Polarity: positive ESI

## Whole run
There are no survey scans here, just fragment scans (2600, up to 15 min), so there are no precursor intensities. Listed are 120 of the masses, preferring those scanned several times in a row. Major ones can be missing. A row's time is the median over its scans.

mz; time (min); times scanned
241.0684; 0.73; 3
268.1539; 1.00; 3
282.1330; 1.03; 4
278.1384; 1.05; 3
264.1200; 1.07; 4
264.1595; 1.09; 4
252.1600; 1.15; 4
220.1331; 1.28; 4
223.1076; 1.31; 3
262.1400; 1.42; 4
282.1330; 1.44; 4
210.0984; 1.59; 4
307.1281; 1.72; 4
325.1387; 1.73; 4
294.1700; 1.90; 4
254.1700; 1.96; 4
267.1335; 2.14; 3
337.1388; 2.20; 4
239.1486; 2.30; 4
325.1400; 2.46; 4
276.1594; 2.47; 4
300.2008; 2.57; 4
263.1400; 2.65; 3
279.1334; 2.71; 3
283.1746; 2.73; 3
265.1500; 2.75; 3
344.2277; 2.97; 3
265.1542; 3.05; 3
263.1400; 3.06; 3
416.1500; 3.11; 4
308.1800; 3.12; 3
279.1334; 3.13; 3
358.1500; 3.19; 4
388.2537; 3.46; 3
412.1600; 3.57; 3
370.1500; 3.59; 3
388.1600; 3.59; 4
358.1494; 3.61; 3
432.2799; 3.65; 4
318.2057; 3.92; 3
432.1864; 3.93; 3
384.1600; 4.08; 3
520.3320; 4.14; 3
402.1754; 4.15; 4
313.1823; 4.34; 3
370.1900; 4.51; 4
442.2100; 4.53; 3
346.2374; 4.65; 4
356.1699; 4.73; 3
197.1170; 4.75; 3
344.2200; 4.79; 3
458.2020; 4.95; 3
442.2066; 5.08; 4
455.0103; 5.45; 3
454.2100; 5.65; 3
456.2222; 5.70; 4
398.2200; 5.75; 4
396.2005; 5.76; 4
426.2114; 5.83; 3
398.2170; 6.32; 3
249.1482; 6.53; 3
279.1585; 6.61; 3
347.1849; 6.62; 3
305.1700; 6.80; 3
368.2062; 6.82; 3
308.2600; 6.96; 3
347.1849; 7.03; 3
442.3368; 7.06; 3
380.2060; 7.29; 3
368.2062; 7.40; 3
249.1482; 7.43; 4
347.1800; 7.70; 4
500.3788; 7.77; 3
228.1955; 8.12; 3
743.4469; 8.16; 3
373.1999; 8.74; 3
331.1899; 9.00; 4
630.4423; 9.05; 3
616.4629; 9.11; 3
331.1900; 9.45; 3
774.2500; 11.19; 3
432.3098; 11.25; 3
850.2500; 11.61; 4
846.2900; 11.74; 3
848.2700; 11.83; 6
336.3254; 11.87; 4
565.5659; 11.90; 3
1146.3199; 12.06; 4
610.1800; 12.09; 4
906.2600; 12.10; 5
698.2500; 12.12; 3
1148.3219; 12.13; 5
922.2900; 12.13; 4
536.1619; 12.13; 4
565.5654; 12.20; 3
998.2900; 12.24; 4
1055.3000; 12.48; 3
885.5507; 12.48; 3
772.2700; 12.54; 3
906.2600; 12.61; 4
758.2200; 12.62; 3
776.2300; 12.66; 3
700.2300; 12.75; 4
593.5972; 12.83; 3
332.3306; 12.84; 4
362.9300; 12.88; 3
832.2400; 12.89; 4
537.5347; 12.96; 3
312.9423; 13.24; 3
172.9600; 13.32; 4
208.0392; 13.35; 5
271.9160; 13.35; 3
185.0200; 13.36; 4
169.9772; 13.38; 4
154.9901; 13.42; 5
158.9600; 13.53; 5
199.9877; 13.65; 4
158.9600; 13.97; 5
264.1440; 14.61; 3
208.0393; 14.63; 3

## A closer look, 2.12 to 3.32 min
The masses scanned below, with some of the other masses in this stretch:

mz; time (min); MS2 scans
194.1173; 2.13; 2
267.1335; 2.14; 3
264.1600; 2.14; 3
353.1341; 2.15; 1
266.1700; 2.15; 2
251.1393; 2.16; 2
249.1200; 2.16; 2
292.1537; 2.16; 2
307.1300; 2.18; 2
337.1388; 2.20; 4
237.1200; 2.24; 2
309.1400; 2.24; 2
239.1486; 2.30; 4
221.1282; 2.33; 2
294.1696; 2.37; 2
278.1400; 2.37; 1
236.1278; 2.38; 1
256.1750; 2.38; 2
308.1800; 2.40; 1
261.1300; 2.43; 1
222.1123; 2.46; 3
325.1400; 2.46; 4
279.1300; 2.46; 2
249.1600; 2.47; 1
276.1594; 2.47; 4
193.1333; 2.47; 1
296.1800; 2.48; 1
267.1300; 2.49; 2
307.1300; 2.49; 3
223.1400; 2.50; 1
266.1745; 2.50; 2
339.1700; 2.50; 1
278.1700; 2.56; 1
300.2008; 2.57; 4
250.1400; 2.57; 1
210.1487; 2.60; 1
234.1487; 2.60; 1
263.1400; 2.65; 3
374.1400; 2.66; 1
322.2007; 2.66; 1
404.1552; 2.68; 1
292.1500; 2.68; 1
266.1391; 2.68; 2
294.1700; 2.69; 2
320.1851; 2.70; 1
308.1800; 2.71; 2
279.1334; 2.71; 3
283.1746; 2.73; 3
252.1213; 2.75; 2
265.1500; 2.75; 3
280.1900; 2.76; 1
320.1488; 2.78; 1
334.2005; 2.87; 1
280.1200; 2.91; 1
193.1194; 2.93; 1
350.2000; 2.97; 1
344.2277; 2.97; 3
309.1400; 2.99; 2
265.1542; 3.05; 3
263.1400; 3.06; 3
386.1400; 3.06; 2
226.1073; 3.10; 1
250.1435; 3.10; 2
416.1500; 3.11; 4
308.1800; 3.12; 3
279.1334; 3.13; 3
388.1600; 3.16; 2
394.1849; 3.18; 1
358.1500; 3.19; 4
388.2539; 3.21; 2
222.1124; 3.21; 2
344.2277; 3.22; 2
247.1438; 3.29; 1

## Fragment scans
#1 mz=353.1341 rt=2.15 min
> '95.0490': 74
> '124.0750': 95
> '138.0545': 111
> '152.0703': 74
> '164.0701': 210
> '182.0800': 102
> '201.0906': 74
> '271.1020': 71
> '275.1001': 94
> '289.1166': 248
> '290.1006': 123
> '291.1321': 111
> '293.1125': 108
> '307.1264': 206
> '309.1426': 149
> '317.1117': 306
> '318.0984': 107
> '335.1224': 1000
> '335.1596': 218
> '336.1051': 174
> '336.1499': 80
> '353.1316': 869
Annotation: Ion formula probably C16H21N2O7+.
Peak formulas, by exact mass:
  95.0490: C6H7O+
  124.0750: C7H10NO+
  138.0545: C7H8NO2+
  152.0703: C8H10NO2+
  164.0701: C9H10NO2+ (C7H11NO5 lost)
  182.0800: C9H12NO3+ (C7H9NO4 lost)
  201.0906: C13H13O2+ (C3H8N2O5 lost)
  289.1166: C15H17N2O4+ (CH2O2 + H2O lost)
  290.1006: C15H16NO5+ (CH5NO2 lost)
  293.1125: C14H17N2O5+ (C2H4O2 lost)
  317.1117: C16H17N2O5+ (2 H2O lost)
  335.1224: C16H19N2O6+ (H2O lost)
  353.1316: precursor

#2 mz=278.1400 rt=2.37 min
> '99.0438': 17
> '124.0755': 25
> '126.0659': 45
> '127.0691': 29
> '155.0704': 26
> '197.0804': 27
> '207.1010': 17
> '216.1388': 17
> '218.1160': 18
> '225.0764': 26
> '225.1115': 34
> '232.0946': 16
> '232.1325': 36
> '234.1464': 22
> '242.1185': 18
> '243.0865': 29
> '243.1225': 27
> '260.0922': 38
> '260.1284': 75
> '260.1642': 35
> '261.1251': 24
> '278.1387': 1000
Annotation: Losses from the precursor: H2O to 260.1284, 2 H2O to 242.1185. By mass alone: 155.0704 C8H11O3+, 124.0755 C7H10NO+, 99.0438 C5H7O2+.

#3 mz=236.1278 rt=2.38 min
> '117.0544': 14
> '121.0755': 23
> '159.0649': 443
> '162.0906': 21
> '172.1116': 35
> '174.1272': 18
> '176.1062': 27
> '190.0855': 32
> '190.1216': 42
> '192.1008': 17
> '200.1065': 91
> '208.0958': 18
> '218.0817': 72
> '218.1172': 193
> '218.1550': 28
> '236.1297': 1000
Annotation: Losses from the precursor: H2O to 218.1172, 2 H2O to 200.1065. By mass alone: 172.1116 C12H14N+.

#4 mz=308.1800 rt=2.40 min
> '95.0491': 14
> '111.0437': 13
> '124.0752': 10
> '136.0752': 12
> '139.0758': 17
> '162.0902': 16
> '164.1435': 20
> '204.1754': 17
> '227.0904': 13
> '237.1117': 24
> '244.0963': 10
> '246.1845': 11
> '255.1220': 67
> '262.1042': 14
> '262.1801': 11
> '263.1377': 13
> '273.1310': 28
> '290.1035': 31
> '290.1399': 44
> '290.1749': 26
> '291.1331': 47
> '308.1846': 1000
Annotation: By mass alone: 164.1435 C11H18N+, 136.0752 C8H10NO+, 124.0752 C7H10NO+, 95.0491 C6H7O+. Commonly read as 136.0752 (tyrosine immonium), though other structures fit.

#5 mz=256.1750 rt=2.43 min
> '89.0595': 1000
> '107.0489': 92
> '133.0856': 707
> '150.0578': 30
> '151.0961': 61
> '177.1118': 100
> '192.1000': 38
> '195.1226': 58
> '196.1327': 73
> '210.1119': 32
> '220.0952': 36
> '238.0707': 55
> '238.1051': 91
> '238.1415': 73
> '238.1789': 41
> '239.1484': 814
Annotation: Tentatively pentaethylene glycol, OCCOCCOCCOCCOCCO (C10H22O6, [M+NH4]+).
Peak formulas, by exact mass:
  89.0595: C4H9O2+
  107.0489: C7H7O+
  133.0856: C6H13O3+
  151.0961: C6H15O4+ (C4H11NO2 lost)
  177.1118: C8H17O4+
  195.1226: C8H19O5+ (C2H7NO lost)
  239.1484: C10H23O6+ (NH3 lost)
Chance of each structure for C10H22O6 [M+NH4]+:
  50% pentaethylene glycol, OCCOCCOCCOCCOCCO
  50% none of these

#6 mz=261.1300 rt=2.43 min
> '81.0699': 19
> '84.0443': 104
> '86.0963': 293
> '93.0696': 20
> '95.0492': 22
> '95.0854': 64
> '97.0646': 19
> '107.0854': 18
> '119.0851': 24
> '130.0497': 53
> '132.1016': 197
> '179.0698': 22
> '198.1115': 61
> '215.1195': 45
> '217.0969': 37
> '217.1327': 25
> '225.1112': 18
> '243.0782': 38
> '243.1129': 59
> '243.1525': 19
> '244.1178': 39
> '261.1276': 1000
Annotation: Appears at about the same time as scan 5, and together they fit one molecule, C10H22O6, as [M+NH4]+ there and [M+Na]+ here. From this scan alone: By mass alone: 132.1016 C6H14NO2+, 119.0851 C9H11+, 107.0854 C8H11+, 97.0646 C6H9O+, 95.0854 C7H11+, 95.0492 C6H7O+, 93.0696 C7H9+, 81.0699 C6H9+.

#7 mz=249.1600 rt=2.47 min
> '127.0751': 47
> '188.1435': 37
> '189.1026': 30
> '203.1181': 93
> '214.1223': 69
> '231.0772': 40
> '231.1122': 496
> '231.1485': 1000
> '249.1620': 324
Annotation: Likely formula C14H20N2O2 ([M+H]+, ion C14H21N2O2+).
Peak formulas, by exact mass:
  127.0751: C7H11O2+ (C7H10N2 lost)
  203.1181: C12H15N2O+ (C2H6O lost)
  214.1223: C14H16NO+ (H2O + NH3 lost)
  231.1485: C14H19N2O+ (H2O lost)
  249.1620: precursor

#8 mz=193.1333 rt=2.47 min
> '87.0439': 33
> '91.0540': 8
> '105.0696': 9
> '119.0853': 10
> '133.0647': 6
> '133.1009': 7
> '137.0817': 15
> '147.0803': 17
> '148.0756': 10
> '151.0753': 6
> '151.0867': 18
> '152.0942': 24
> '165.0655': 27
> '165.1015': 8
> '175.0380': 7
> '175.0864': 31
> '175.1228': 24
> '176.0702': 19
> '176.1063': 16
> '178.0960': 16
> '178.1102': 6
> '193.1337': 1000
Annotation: Composition C11H17N2O+; not identified further.
Peak formulas, by exact mass:
  91.0540: C7H7+ (C4H10N2O lost)
  105.0696: C8H9+ (C3H8N2O lost)
  119.0853: C9H11+ (C2H6N2O lost)
  133.0647: C9H9O+ (C2H8N2 lost)
  133.1009: C10H13+ (CH4N2O lost)
  147.0803: C10H11O+ (CH6N2 lost)
  148.0756: C9H10NO+ (C2H7N lost)
  151.0867: C8H11N2O+ (C3H6 lost)
  152.0942: C8H12N2O+•
  165.1015: C9H13N2O+ (C2H4 lost)
  175.1228: C11H15N2+ (H2O lost)
  176.1063: C11H14NO+ (NH3 lost)
  178.1102: C10H14N2O+•
  193.1337: precursor

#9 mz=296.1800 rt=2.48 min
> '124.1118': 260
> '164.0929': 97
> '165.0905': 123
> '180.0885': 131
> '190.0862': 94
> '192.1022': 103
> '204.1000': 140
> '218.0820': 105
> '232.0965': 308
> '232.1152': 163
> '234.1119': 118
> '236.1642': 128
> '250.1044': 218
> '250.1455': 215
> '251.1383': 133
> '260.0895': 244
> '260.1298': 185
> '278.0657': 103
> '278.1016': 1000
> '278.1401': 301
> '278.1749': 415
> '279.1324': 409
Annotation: By mass alone: 124.1118 C8H14N+.

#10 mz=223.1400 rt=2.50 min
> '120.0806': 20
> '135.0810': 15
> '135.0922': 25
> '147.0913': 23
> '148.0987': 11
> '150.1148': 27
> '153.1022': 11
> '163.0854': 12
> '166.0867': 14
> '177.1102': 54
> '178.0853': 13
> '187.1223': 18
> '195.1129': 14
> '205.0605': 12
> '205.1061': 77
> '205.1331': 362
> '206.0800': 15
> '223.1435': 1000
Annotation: Unassigned.

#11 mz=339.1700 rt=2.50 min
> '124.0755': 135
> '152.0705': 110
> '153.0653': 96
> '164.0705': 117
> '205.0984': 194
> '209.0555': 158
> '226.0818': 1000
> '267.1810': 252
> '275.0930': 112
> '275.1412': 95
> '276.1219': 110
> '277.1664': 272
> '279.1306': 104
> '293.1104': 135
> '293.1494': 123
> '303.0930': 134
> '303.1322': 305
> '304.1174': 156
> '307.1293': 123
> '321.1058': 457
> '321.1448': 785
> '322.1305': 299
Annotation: By mass alone: 153.0653 C7H9N2O2+, 152.0705 C8H10NO2+, 124.0755 C7H10NO+.

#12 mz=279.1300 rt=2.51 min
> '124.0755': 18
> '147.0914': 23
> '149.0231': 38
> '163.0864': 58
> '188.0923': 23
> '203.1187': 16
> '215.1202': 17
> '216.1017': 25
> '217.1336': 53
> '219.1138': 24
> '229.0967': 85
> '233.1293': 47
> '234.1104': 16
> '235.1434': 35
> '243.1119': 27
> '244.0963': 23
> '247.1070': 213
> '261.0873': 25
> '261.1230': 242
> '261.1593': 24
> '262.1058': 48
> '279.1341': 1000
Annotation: By mass alone: 124.0755 C7H10NO+.

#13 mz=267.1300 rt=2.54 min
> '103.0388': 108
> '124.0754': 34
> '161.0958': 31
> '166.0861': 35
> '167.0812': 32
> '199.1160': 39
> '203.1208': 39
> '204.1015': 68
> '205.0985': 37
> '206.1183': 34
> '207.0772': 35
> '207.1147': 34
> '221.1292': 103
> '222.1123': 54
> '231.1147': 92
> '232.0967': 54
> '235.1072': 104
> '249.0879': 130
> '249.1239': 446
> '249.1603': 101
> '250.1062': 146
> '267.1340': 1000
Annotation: Reads as calcium adduct ion (CaC10H27O3S+).

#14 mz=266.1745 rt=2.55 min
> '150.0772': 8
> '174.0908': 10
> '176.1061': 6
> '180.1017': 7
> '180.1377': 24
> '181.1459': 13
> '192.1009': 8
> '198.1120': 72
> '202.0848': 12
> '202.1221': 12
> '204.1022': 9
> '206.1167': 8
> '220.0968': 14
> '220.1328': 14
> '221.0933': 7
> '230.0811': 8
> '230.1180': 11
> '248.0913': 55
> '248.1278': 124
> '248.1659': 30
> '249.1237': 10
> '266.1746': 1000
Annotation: Composition C15H24NO3+; not identified further. A better scan would help confirm this.

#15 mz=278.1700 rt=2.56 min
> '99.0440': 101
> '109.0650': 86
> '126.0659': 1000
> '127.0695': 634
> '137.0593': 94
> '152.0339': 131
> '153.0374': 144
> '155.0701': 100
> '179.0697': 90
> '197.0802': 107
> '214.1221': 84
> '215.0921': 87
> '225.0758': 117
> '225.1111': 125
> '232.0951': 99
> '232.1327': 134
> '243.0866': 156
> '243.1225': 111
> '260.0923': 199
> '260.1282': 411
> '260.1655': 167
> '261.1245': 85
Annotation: By mass alone: 99.0440 C5H7O2+.

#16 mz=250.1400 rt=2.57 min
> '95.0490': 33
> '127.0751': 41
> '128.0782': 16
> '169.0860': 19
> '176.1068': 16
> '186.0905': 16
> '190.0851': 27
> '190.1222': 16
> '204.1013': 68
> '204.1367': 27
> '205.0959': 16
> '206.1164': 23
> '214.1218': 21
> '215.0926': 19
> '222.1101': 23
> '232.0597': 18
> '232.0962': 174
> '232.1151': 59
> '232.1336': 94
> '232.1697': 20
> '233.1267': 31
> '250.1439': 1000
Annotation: By mass alone: 169.0860 C9H13O3+, 127.0751 C7H11O2+, 95.0490 C6H7O+.

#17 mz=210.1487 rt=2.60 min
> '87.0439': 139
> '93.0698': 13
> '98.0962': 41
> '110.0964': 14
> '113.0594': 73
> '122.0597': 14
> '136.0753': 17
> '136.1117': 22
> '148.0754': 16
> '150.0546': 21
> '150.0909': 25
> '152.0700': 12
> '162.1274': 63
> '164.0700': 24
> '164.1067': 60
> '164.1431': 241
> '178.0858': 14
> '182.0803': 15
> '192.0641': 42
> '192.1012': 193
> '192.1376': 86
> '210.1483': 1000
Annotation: Likely formula C12H19NO2 ([M+H]+, ion C12H20NO2+).
Peak formulas, by exact mass:
  87.0439: C4H7O2+ (C8H13N lost)
  93.0698: C7H9+ (C5H11NO2 lost)
  98.0962: C6H12N+ (C6H8O2 lost)
  110.0964: C7H12N+ (C5H8O2 lost)
  113.0594: C6H9O2+ (C6H11N lost)
  122.0597: C7H8NO+ (C5H12O lost)
  136.0753: C8H10NO+ (C4H10O lost)
  136.1117: C9H14N+ (C3H6O2 lost)
  148.0754: C9H10NO+
  150.0909: C9H12NO+ (C3H8O lost)
  152.0700: C8H10NO2+ (C4H10 lost)
  162.1274: C11H16N+ (CH4O2 lost)
  164.1067: C10H14NO+ (C2H6O lost)
  164.1431: C11H18N+ (CH2O2 lost)
  192.1376: C12H18NO+ (H2O lost)
  210.1483: precursor

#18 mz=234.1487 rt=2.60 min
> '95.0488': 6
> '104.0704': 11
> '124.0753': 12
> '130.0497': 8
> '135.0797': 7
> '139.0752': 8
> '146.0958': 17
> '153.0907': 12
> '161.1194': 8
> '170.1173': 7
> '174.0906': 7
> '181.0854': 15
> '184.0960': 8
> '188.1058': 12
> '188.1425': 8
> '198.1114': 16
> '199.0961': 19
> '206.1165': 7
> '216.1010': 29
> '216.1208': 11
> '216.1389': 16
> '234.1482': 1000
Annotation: Ion formula probably C14H20NO2+.
Peak formulas, by exact mass:
  95.0488: C6H7O+ (C8H13NO lost)
  104.0704: C4H10NO2+ (C10H10 lost)
  124.0753: C7H10NO+ (C7H10O lost)
  135.0797: C9H11O+ (C5H9NO lost)
  139.0752: C8H11O2+ (C6H9N lost)
  146.0958: C10H12N+ (C4H8O2 lost)
  153.0907: C9H13O2+ (C5H7N lost)
  161.1194: C11H15N+•
  170.1173: C9H16NO2+ (C5H4 lost)
  174.0906: C11H12NO+ (C3H8O lost)
  188.1058: C12H14NO+ (C2H6O lost)
  188.1425: C13H18N+ (CH2O2 lost)
  206.1165: C12H16NO2+ (C2H4 lost)
  234.1482: precursor

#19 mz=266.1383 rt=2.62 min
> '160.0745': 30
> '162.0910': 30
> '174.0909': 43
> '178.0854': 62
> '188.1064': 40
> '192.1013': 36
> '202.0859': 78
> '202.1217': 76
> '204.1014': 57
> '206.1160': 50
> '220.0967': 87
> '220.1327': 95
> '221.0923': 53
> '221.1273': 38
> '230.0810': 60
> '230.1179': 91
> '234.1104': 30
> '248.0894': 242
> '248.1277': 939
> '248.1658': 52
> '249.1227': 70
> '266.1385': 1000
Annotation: Reads as calcium adduct ion (CaC11H25NO2Na+).

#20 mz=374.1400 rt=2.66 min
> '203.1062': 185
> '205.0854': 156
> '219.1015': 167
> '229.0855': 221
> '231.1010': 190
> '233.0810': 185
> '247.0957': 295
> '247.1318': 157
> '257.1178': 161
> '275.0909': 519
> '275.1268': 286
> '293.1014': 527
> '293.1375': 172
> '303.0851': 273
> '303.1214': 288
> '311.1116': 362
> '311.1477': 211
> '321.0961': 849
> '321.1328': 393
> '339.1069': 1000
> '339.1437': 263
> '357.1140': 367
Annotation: Reads as calcium adduct ion (CaC16H29NO4Cl+).

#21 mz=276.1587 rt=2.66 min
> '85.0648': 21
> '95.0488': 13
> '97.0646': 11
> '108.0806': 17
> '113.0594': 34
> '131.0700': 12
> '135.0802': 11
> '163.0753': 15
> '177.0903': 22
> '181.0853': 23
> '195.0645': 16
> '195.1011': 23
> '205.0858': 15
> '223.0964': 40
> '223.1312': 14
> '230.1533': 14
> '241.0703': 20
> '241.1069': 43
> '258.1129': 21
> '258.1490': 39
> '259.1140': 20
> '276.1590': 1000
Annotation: Composition C16H22NO3+; not identified further.
Peak formulas, by exact mass:
  85.0648: C5H9O+ (C11H13NO2 lost)
  95.0488: C6H7O+ (C10H15NO2 lost)
  97.0646: C6H9O+ (C10H13NO2 lost)
  108.0806: C7H10N+ (C9H12O3 lost)
  113.0594: C6H9O2+ (C10H13NO lost)
  131.0700: C6H11O3+ (C10H11N lost)
  135.0802: C9H11O+ (C7H11NO2 lost)
  163.0753: C10H11O2+ (C6H11NO lost)
  177.0903: C11H13O2+ (C5H9NO lost)
  181.0853: C10H13O3+ (C6H9N lost)
  195.1011: C11H15O3+ (C5H7N lost)
  205.0858: C12H13O3+ (C4H9N lost)
  230.1533: C15H20NO+ (CH2O2 lost)
  258.1490: C16H20NO2+ (H2O lost)
  276.1590: precursor

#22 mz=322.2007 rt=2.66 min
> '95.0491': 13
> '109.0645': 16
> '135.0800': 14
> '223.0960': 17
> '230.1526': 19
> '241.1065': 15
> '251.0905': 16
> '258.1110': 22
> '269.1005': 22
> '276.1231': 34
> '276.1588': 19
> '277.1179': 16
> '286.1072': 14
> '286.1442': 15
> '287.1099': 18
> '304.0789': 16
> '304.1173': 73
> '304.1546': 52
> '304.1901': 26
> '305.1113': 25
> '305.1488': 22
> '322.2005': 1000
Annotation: Ion formula probably C18H28NO4+.

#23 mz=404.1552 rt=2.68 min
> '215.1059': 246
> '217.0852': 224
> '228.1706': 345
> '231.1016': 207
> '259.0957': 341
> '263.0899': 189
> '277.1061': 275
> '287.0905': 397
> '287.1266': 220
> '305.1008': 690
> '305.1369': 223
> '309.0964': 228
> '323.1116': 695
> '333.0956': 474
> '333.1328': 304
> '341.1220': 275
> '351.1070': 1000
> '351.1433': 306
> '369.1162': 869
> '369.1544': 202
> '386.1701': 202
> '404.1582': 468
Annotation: Likely formula C17H22O10 ([M+NH4]+, ion C17H26NO10+).
Peak formulas, by exact mass:
  215.1059: C14H15O2+
  217.0852: C13H13O3+
  231.1016: C14H15O3+
  259.0957: C15H15O4+
  263.0899: C14H15O5+
  277.1061: C15H17O5+
  287.0905: C16H15O5+
  305.1008: C16H17O6+
  309.0964: C15H17O7+
  323.1116: C16H19O7+
  333.0956: C17H17O7+
  341.1220: C16H21O8+ (CH5NO2 lost)
  351.1070: C17H19O8+ (2 H2O + NH3 lost)
  369.1162: C17H21O9+ (H2O + NH3 lost)
  404.1582: precursor

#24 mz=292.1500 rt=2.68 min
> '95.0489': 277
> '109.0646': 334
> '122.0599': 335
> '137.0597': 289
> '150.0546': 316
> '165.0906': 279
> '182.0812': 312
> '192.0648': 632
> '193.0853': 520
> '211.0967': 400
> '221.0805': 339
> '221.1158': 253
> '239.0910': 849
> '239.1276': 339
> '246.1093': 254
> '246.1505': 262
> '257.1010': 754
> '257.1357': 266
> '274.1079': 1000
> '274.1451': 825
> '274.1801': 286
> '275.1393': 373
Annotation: By mass alone: 137.0597 C8H9O2+, 122.0599 C7H8NO+, 109.0646 C7H9O+, 95.0489 C6H7O+.

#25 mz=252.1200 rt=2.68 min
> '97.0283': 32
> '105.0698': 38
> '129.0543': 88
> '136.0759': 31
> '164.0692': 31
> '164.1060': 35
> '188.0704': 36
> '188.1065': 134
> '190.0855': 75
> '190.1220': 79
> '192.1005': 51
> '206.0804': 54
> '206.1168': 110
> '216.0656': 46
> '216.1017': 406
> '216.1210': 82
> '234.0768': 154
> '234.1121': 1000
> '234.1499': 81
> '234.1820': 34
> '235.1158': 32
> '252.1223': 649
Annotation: Likely formula C13H17NO4 ([M+H]+, ion C13H18NO4+).
Peak formulas, by exact mass:
  129.0543: C6H9O3+ (C7H9NO lost)
  188.1065: C12H14NO+ (CH2O2 + H2O lost)
  190.0855: C11H12NO2+ (C2H6O2 lost)
  190.1220: C12H16NO+ (CH2O3 lost)
  206.0804: C11H12NO3+ (C2H6O lost)
  206.1168: C12H16NO2+ (CH2O2 lost)
  216.1017: C13H14NO2+ (2 H2O lost)
  234.1121: C13H16NO3+ (H2O lost)
  252.1223: precursor

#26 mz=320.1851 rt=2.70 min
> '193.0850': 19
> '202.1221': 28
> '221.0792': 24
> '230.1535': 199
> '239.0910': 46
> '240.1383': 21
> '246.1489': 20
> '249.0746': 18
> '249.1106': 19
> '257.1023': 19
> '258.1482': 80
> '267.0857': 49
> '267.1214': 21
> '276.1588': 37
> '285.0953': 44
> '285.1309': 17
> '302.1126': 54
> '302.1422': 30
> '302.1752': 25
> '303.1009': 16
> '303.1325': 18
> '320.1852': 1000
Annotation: Ion formula probably C18H26NO4+.
Peak formulas, by exact mass:
  193.0850: C11H13O3+ (C7H13NO lost)
  202.1221: C13H16NO+ (C5H10O3 lost)
  230.1535: C15H20NO+ (C3H6O3 lost)
  240.1383: C16H18NO+
  246.1489: C15H20NO2+ (C3H6O2 lost)
  258.1482: C16H20NO2+ (C2H6O2 lost)
  276.1588: C16H22NO3+ (C2H4O lost)
  302.1752: C18H24NO3+ (H2O lost)
  320.1852: precursor

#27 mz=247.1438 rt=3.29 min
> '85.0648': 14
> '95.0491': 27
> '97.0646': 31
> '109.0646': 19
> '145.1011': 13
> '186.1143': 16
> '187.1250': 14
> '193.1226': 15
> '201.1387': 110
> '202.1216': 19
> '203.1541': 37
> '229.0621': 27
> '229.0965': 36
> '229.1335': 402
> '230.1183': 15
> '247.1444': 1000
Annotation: Composition C14H19N2O2+; not identified further.
Peak formulas, by exact mass:
  95.0491: C6H7O+ (C8H12N2O lost)
  97.0646: C6H9O+ (C8H10N2O lost)
  109.0646: C7H9O+ (C7H10N2O lost)
  201.1387: C13H17N2+ (CH2O2 lost)
  202.1216: C13H16NO+ (CH3NO lost)
  203.1541: C13H19N2+ (CO2 lost)
  229.1335: C14H17N2O+ (H2O lost)
  247.1444: precursor

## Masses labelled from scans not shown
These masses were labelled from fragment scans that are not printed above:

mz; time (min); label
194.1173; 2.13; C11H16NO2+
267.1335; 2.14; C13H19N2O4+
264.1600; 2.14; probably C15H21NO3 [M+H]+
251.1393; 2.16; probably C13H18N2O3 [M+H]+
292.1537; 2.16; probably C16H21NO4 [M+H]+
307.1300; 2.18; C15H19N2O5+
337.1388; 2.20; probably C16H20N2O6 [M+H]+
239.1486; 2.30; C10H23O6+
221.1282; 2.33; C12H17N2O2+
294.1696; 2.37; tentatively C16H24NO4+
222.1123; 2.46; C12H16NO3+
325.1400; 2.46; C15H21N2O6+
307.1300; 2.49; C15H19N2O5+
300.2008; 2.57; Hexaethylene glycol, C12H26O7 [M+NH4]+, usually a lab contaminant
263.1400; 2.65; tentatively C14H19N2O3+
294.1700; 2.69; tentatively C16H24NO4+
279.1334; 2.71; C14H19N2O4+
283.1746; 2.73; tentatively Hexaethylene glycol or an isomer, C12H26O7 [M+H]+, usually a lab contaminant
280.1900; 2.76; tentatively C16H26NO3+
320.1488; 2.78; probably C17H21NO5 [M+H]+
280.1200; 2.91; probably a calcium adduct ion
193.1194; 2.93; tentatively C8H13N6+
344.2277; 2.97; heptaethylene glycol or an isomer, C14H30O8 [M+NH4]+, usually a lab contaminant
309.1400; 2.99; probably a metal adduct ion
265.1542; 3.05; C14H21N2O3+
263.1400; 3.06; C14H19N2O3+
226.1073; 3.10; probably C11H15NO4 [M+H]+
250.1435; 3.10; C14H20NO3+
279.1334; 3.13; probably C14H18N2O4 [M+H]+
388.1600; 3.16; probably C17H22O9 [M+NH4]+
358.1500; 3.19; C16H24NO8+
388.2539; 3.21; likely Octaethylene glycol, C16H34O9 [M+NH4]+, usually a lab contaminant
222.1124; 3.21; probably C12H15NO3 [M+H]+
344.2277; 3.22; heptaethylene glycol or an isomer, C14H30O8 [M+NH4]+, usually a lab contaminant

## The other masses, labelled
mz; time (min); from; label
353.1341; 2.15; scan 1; tentatively C16H21N2O7+
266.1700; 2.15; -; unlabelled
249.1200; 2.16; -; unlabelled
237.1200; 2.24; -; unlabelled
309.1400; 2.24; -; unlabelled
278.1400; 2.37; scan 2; unlabelled
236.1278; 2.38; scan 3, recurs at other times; unlabelled (perhaps background, or a peak's tail)
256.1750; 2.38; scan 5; tentatively pentaethylene glycol, C10H22O6 [M+NH4]+, usually a lab contaminant
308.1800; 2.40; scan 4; unlabelled
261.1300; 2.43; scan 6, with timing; probably [M+Na]+ of the molecule that gives 256.1750 (tentatively pentaethylene glycol), usually a lab contaminant
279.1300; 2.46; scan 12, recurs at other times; unlabelled (perhaps background, or a peak's tail)
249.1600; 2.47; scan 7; probably C14H20N2O2 [M+H]+
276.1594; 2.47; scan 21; C16H22NO3+
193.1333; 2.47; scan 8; C11H17N2O+
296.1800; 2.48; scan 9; unlabelled
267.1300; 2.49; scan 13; probably a calcium adduct ion
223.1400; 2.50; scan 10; unlabelled
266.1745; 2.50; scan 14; probably C15H24NO3+
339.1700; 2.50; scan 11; unlabelled
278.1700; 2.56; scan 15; unlabelled
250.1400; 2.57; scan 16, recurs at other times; unlabelled (perhaps background, or a peak's tail)
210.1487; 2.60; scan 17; probably C12H19NO2 [M+H]+
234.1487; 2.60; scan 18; tentatively C14H20NO2+
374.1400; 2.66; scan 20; probably a calcium adduct ion
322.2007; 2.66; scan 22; tentatively C18H28NO4+
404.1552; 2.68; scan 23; probably C17H22O10 [M+NH4]+
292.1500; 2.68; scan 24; unlabelled
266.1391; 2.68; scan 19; probably a calcium adduct ion
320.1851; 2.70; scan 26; tentatively C18H26NO4+
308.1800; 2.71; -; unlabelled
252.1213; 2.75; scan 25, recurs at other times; probably C13H17NO4 [M+H]+ (perhaps background, or a peak's tail)
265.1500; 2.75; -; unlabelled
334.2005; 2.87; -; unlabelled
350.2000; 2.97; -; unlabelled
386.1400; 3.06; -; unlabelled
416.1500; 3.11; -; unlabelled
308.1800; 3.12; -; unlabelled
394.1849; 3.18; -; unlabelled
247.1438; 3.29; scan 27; C14H19N2O2+

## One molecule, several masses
- At 2.38 min, 2 masses probably come from one molecule, tentatively pentaethylene glycol (C10H22O6), usually a lab contaminant: 256.1750 [M+NH4]+ and 261.1300 [M+Na]+.